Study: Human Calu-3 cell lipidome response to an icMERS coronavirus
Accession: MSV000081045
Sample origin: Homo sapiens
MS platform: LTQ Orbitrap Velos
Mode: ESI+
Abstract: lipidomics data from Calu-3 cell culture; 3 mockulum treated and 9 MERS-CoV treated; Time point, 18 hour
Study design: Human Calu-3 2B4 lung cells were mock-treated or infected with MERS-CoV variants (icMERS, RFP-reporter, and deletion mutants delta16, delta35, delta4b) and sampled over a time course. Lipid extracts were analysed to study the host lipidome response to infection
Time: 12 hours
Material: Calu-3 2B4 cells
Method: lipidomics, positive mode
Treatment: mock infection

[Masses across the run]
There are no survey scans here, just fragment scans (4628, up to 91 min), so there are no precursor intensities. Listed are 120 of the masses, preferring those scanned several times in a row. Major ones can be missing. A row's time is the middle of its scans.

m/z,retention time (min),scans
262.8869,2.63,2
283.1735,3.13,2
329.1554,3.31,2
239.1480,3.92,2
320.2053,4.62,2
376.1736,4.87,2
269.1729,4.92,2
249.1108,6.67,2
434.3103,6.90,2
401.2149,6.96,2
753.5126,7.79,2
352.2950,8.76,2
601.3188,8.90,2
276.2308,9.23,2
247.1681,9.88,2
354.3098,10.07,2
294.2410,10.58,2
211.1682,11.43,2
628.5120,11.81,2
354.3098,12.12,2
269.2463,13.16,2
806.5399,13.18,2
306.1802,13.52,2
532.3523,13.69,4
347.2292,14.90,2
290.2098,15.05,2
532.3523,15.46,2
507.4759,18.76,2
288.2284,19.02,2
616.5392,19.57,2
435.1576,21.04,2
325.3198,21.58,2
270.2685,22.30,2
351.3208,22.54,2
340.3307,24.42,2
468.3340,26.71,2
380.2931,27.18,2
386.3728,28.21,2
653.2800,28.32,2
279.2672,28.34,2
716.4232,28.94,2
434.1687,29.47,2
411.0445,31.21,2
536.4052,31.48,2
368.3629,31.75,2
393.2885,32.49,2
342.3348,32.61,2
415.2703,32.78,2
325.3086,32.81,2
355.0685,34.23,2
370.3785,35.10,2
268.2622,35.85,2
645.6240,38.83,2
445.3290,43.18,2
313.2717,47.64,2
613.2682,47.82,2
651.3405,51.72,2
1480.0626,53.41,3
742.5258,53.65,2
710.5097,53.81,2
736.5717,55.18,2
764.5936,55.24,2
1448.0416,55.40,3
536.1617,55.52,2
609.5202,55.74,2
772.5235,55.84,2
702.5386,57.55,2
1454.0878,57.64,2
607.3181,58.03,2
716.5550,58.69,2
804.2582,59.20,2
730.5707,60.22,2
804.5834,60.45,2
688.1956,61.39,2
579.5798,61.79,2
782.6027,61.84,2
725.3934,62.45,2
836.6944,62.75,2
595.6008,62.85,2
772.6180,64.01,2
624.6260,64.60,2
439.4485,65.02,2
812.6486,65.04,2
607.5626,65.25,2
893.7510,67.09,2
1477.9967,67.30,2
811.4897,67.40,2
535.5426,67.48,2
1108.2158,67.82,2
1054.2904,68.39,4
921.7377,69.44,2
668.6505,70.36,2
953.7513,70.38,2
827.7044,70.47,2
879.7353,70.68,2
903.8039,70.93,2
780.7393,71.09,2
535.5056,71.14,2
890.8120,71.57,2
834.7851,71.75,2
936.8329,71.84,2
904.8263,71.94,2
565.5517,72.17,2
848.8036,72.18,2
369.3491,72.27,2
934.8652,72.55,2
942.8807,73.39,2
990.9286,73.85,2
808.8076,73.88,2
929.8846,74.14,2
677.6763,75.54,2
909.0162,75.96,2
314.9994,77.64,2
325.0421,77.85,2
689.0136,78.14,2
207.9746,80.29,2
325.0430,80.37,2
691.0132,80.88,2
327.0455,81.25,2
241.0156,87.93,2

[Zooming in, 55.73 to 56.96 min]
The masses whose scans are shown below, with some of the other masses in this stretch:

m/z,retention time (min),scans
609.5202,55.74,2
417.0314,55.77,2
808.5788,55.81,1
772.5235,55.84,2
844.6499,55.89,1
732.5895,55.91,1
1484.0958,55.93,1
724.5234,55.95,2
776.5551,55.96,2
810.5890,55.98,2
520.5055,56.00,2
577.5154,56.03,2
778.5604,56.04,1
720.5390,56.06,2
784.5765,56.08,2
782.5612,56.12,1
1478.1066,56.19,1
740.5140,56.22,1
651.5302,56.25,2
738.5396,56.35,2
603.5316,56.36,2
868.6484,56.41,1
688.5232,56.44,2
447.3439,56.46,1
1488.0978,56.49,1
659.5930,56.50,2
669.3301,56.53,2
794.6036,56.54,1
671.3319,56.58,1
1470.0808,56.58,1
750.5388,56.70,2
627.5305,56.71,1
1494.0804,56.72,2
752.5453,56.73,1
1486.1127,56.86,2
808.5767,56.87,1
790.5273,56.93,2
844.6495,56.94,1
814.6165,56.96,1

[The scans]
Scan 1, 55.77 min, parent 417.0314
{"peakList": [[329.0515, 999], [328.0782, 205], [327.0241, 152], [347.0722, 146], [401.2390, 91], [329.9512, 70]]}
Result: Likely inorganic or metal-containing ion. A better scan would help confirm this. Confidence 0.78.

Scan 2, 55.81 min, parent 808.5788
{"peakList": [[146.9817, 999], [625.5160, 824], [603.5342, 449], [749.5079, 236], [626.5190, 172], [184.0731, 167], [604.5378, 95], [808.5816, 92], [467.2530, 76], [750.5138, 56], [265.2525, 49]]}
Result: Composition C44H84NNaO8P+; not identified further. Confidence 0.95. Likely class: Glycerophospholipids.
Peaks: 146.9817 C2H5NaO4P+; 265.2525 C18H33O+; 467.2530 C23H41NaO6P+; 749.5079 C41H75NaO8P+ (loss of C3H9N); 808.5816 C44H84NNaO8P+ (precursor)

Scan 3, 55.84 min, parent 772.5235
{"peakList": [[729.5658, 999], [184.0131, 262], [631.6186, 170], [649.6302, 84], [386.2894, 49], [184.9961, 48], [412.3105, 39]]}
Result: Ion formula probably C43H76NNaO7P+. A better scan would help confirm this. Some main peaks are unassigned, so the spectrum may be mixed.

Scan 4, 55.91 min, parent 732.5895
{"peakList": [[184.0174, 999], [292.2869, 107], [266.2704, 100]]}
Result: Ion formula probably C41H83NO7P+. A better scan would help confirm this.

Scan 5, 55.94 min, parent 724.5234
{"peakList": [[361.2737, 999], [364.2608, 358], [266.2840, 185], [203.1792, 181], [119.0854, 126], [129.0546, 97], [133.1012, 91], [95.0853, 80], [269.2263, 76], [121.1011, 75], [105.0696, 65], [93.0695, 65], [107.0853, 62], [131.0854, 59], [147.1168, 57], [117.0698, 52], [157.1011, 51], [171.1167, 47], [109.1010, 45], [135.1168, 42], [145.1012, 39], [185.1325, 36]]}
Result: Composition C41H75NO7P+; not identified further. Confidence 1.00. Likely class: Glycerophospholipids.
Peaks: 93.0695 C7H9+; 95.0853 C7H11+; 105.0696 C8H9+; 107.0853 C8H11+; 109.1010 C8H13+; 117.0698 C9H9+; 119.0854 C9H11+; 121.1011 C9H13+; 129.0546 C6H9O3+; 131.0854 C10H11+; 133.1012 C10H13+; 135.1168 C10H15+; 147.1168 C11H15+; 157.1011 C12H13+; 171.1167 C13H15+; 203.1792 C15H23+; 266.2840 C18H36N+; 269.2263 C20H29+; 361.2737 C23H37O3+; 364.2608 C18H39NO4P+

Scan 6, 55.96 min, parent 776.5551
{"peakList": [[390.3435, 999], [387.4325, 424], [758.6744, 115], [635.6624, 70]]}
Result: Ion formula probably C45H79NO7P+. A better scan would help confirm this.

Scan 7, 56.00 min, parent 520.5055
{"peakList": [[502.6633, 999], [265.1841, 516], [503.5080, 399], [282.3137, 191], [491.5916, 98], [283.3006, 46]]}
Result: Composition C34H66NO2+; not identified further. A better scan would help confirm this.

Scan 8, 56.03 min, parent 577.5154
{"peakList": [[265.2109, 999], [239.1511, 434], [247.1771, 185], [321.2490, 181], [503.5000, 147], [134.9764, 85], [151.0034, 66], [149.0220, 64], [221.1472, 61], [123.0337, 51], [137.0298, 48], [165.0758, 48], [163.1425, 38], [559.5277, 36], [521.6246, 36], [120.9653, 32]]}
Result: Ion formula probably C37H69O4+. A better scan would help confirm this. Some main peaks are unassigned, so the spectrum may be mixed.

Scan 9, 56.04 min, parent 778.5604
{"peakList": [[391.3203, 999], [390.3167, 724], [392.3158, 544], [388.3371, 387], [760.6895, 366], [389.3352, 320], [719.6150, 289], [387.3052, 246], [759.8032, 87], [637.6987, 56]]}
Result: Ion formula probably C45H79NO7P+. The selected precursor is its M+2 isotope peak. Confidence 0.63.

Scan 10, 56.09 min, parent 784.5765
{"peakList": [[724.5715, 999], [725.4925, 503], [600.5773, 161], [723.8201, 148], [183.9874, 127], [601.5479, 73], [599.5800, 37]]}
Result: Ion formula probably C44H83NO8P+. A better scan would help confirm this.

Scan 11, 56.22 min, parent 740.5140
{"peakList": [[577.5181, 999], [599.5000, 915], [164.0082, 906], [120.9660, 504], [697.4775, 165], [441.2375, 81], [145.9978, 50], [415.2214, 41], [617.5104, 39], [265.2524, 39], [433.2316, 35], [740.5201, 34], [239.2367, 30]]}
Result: C39H76NNaO8P+; most likely C39H76NO8P as [M+Na]+. No structure assigned. Confidence 0.93. Likely class: Glycerophospholipids.
Peaks: 145.9978 C2H6NNaO3P+; 164.0082 C2H8NNaO4P+; 415.2214 C19H37NaO6P+; 441.2375 C21H39NaO6P+; 599.5000 C37H68NaO4+ (loss of C2H8NO4P); 697.4775 C37H71NaO8P+ (loss of C2H5N); 740.5201 C39H76NNaO8P+ (precursor)

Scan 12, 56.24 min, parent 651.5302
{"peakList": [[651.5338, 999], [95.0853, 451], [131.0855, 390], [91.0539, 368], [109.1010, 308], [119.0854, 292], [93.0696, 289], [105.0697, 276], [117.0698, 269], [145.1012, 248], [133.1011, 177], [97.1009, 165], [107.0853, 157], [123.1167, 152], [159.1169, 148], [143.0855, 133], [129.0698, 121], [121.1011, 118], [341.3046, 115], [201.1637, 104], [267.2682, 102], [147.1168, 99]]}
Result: C43H71O4+; most likely C43H72O5 as [M+H-H2O]+. No structure assigned. Confidence 0.95. Likely class: Glycerolipids.
Peaks: 91.0539 C7H7+; 93.0696 C7H9+; 95.0853 C7H11+; 97.1009 C7H13+; 105.0697 C8H9+; 107.0853 C8H11+; 109.1010 C8H13+; 117.0698 C9H9+; 119.0854 C9H11+; 121.1011 C9H13+; 123.1167 C9H15+; 129.0698 C10H9+; 131.0855 C10H11+; 133.1011 C10H13+; 143.0855 C11H11+; 145.1012 C11H13+; 147.1168 C11H15+; 159.1169 C12H15+; 201.1637 C15H21+; 267.2682 C18H35O+; 341.3046 C21H41O3+; 651.5338 C43H71O4+ (precursor)

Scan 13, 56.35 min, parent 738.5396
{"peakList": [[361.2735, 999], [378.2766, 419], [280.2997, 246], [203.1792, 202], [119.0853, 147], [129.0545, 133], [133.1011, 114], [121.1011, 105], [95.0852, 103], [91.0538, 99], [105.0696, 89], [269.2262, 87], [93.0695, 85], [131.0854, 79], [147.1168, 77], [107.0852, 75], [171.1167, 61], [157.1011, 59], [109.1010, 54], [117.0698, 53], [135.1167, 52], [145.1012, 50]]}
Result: Composition C42H77NO7P+; not identified further. Confidence 1.00. Likely class: Glycerophospholipids.
Peaks: 91.0538 C7H7+; 93.0695 C7H9+; 95.0852 C7H11+; 105.0696 C8H9+; 107.0852 C8H11+; 109.1010 C8H13+; 117.0698 C9H9+; 119.0853 C9H11+; 121.1011 C9H13+; 129.0545 C6H9O3+; 131.0854 C10H11+; 133.1011 C10H13+; 135.1167 C10H15+; 145.1012 C11H13+; 147.1168 C11H15+; 157.1011 C12H13+; 171.1167 C13H15+; 203.1792 C15H23+; 269.2262 C20H29+; 280.2997 C19H38N+; 361.2735 C23H37O3+; 378.2766 C19H41NO4P+

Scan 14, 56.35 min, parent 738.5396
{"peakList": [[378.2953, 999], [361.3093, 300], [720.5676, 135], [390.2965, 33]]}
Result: Composition C42H77NO7P+; not identified further. A better scan would help confirm this.

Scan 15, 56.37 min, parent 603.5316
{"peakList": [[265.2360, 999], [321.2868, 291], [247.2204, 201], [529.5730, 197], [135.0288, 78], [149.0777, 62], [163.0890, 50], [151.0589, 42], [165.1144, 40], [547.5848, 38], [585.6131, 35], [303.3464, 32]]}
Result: Ion formula probably C39H71O4+. A better scan would help confirm this. Some main peaks are unassigned, so the spectrum may be mixed.

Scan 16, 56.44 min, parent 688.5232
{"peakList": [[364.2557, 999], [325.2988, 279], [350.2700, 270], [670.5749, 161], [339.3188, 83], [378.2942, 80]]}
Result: Composition C38H75NO7P+; not identified further. A better scan would help confirm this.

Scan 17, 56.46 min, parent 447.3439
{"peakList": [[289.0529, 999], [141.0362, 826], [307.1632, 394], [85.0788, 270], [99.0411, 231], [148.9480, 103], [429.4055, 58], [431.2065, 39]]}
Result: Ion formula probably C28H47O4+. A better scan would help confirm this. Some main peaks are unassigned, so the spectrum may be mixed.

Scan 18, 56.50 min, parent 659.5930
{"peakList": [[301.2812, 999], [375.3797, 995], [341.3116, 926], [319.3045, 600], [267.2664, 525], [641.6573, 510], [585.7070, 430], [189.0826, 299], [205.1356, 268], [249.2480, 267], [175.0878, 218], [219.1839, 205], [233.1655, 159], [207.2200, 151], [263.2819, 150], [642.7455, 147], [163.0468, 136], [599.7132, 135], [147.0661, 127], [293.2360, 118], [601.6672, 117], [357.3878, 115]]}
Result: Ion formula probably C43H79O4+.

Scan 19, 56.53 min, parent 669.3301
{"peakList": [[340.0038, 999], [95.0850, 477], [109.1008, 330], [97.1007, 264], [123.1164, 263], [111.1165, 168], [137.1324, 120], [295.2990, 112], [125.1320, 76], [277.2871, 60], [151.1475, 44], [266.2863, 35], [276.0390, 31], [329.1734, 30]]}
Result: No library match. No confident formula. Small ions: 137.1324 C10H17+, 125.1320 C9H17+, 123.1164 C9H15+, 111.1165 C8H15+, 109.1008 C8H13+, 97.1007 C7H13+, 95.0850 C7H11+.

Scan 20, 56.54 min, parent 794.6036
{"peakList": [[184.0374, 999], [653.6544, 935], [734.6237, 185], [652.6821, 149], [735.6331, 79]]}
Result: Ion formula probably C46H85NO7P+. A better scan would help confirm this.

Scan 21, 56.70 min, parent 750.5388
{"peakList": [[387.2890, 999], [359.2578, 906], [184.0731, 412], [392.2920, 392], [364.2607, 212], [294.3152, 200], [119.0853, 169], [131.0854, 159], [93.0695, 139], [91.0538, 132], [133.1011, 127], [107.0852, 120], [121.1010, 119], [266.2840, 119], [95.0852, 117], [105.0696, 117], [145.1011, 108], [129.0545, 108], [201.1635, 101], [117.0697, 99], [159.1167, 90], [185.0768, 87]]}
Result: Composition C43H77NO7P+; not identified further. Confidence 1.00. Likely class: Glycerophospholipids.
Peaks: 91.0538 C7H7+; 93.0695 C7H9+; 95.0852 C7H11+; 105.0696 C8H9+; 107.0852 C8H11+; 117.0697 C9H9+; 119.0853 C9H11+; 121.1010 C9H13+; 129.0545 C6H9O3+; 131.0854 C10H11+; 133.1011 C10H13+; 145.1011 C11H13+; 159.1167 C12H15+; 184.0731 C5H15NO4P+; 201.1635 C15H21+; 266.2840 C18H36N+; 294.3152 C20H40N+; 359.2578 C23H35O3+; 364.2607 C18H39NO4P+; 387.2890 C25H39O3+; 392.2920 C20H43NO4P+

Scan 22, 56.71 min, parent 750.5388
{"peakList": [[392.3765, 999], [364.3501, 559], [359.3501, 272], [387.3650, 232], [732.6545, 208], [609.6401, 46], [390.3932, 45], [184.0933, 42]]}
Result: Composition C43H77NO7P+; not identified further. A better scan would help confirm this. Some main peaks are unassigned, so the spectrum may be mixed.

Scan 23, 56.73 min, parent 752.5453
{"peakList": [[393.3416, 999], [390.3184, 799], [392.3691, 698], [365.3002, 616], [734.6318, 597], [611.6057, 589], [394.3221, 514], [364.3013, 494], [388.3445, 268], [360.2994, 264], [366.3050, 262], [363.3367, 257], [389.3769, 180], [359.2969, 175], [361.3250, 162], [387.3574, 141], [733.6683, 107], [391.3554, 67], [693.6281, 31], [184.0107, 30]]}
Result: Ion formula probably C43H77NO7P+. The selected precursor is its M+2 isotope peak.

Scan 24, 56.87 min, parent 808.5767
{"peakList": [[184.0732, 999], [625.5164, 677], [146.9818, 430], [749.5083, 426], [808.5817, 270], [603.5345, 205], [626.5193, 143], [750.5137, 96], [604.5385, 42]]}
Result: Ion formula probably C44H84NNaO8P+. Confidence 0.70. Likely class: Glycerophospholipids. A better scan would help confirm this.
Peaks: 146.9818 C2H5NaO4P+; 603.5345 C39H71O4+; 749.5083 C41H75NaO8P+ (loss of C3H9N); 808.5817 C44H84NNaO8P+ (precursor)

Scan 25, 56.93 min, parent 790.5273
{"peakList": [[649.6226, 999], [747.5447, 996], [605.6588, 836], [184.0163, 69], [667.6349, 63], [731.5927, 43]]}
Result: Ion formula probably C43H78NNaO8P+. A better scan would help confirm this. Some main peaks are unassigned, so the spectrum may be mixed.

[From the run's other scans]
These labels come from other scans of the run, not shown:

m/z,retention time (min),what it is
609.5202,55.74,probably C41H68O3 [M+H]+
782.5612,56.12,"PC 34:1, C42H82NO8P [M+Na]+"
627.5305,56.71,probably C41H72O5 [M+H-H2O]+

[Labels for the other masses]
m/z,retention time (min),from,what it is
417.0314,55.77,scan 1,probably an inorganic or metal-containing ion
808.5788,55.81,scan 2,C44H84NNaO8P+
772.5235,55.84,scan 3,tentatively C43H76NNaO7P+ (the spectrum may be mixed)
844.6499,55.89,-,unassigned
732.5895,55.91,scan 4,tentatively C41H83NO7P+
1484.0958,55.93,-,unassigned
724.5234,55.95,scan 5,C41H75NO7P+
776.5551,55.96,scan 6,tentatively C45H79NO7P+
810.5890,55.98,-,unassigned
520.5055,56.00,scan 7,probably C34H66NO2+
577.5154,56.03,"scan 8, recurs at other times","tentatively C37H69O4+ (the spectrum may be mixed) (perhaps background, or a peak's tail)"
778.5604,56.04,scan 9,perhaps an isotope peak of C45H79NO7P+
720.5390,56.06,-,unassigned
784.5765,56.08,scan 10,tentatively C44H83NO8P+
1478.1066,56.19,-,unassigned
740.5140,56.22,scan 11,probably C39H76NO8P [M+Na]+
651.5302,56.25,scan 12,probably C43H72O5 [M+H-H2O]+
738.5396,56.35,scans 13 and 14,C42H77NO7P+
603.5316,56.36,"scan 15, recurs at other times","tentatively C39H71O4+ (the spectrum may be mixed) (perhaps background, or a peak's tail)"
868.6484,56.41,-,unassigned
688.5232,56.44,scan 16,probably C38H75NO7P+
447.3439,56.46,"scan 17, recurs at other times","tentatively C28H47O4+ (the spectrum may be mixed) (perhaps background, or a peak's tail)"
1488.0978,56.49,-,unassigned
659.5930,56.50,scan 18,tentatively C43H79O4+
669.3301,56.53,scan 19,unassigned
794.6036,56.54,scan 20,tentatively C46H85NO7P+
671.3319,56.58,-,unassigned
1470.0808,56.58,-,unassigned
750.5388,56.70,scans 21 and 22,C43H77NO7P+
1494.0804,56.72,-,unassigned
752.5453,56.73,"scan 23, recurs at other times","perhaps an isotope peak of C43H77NO7P+ (perhaps background, or a peak's tail)"
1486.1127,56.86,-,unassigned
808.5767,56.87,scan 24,tentatively C44H84NNaO8P+
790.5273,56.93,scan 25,tentatively C43H78NNaO8P+ (the spectrum may be mixed)
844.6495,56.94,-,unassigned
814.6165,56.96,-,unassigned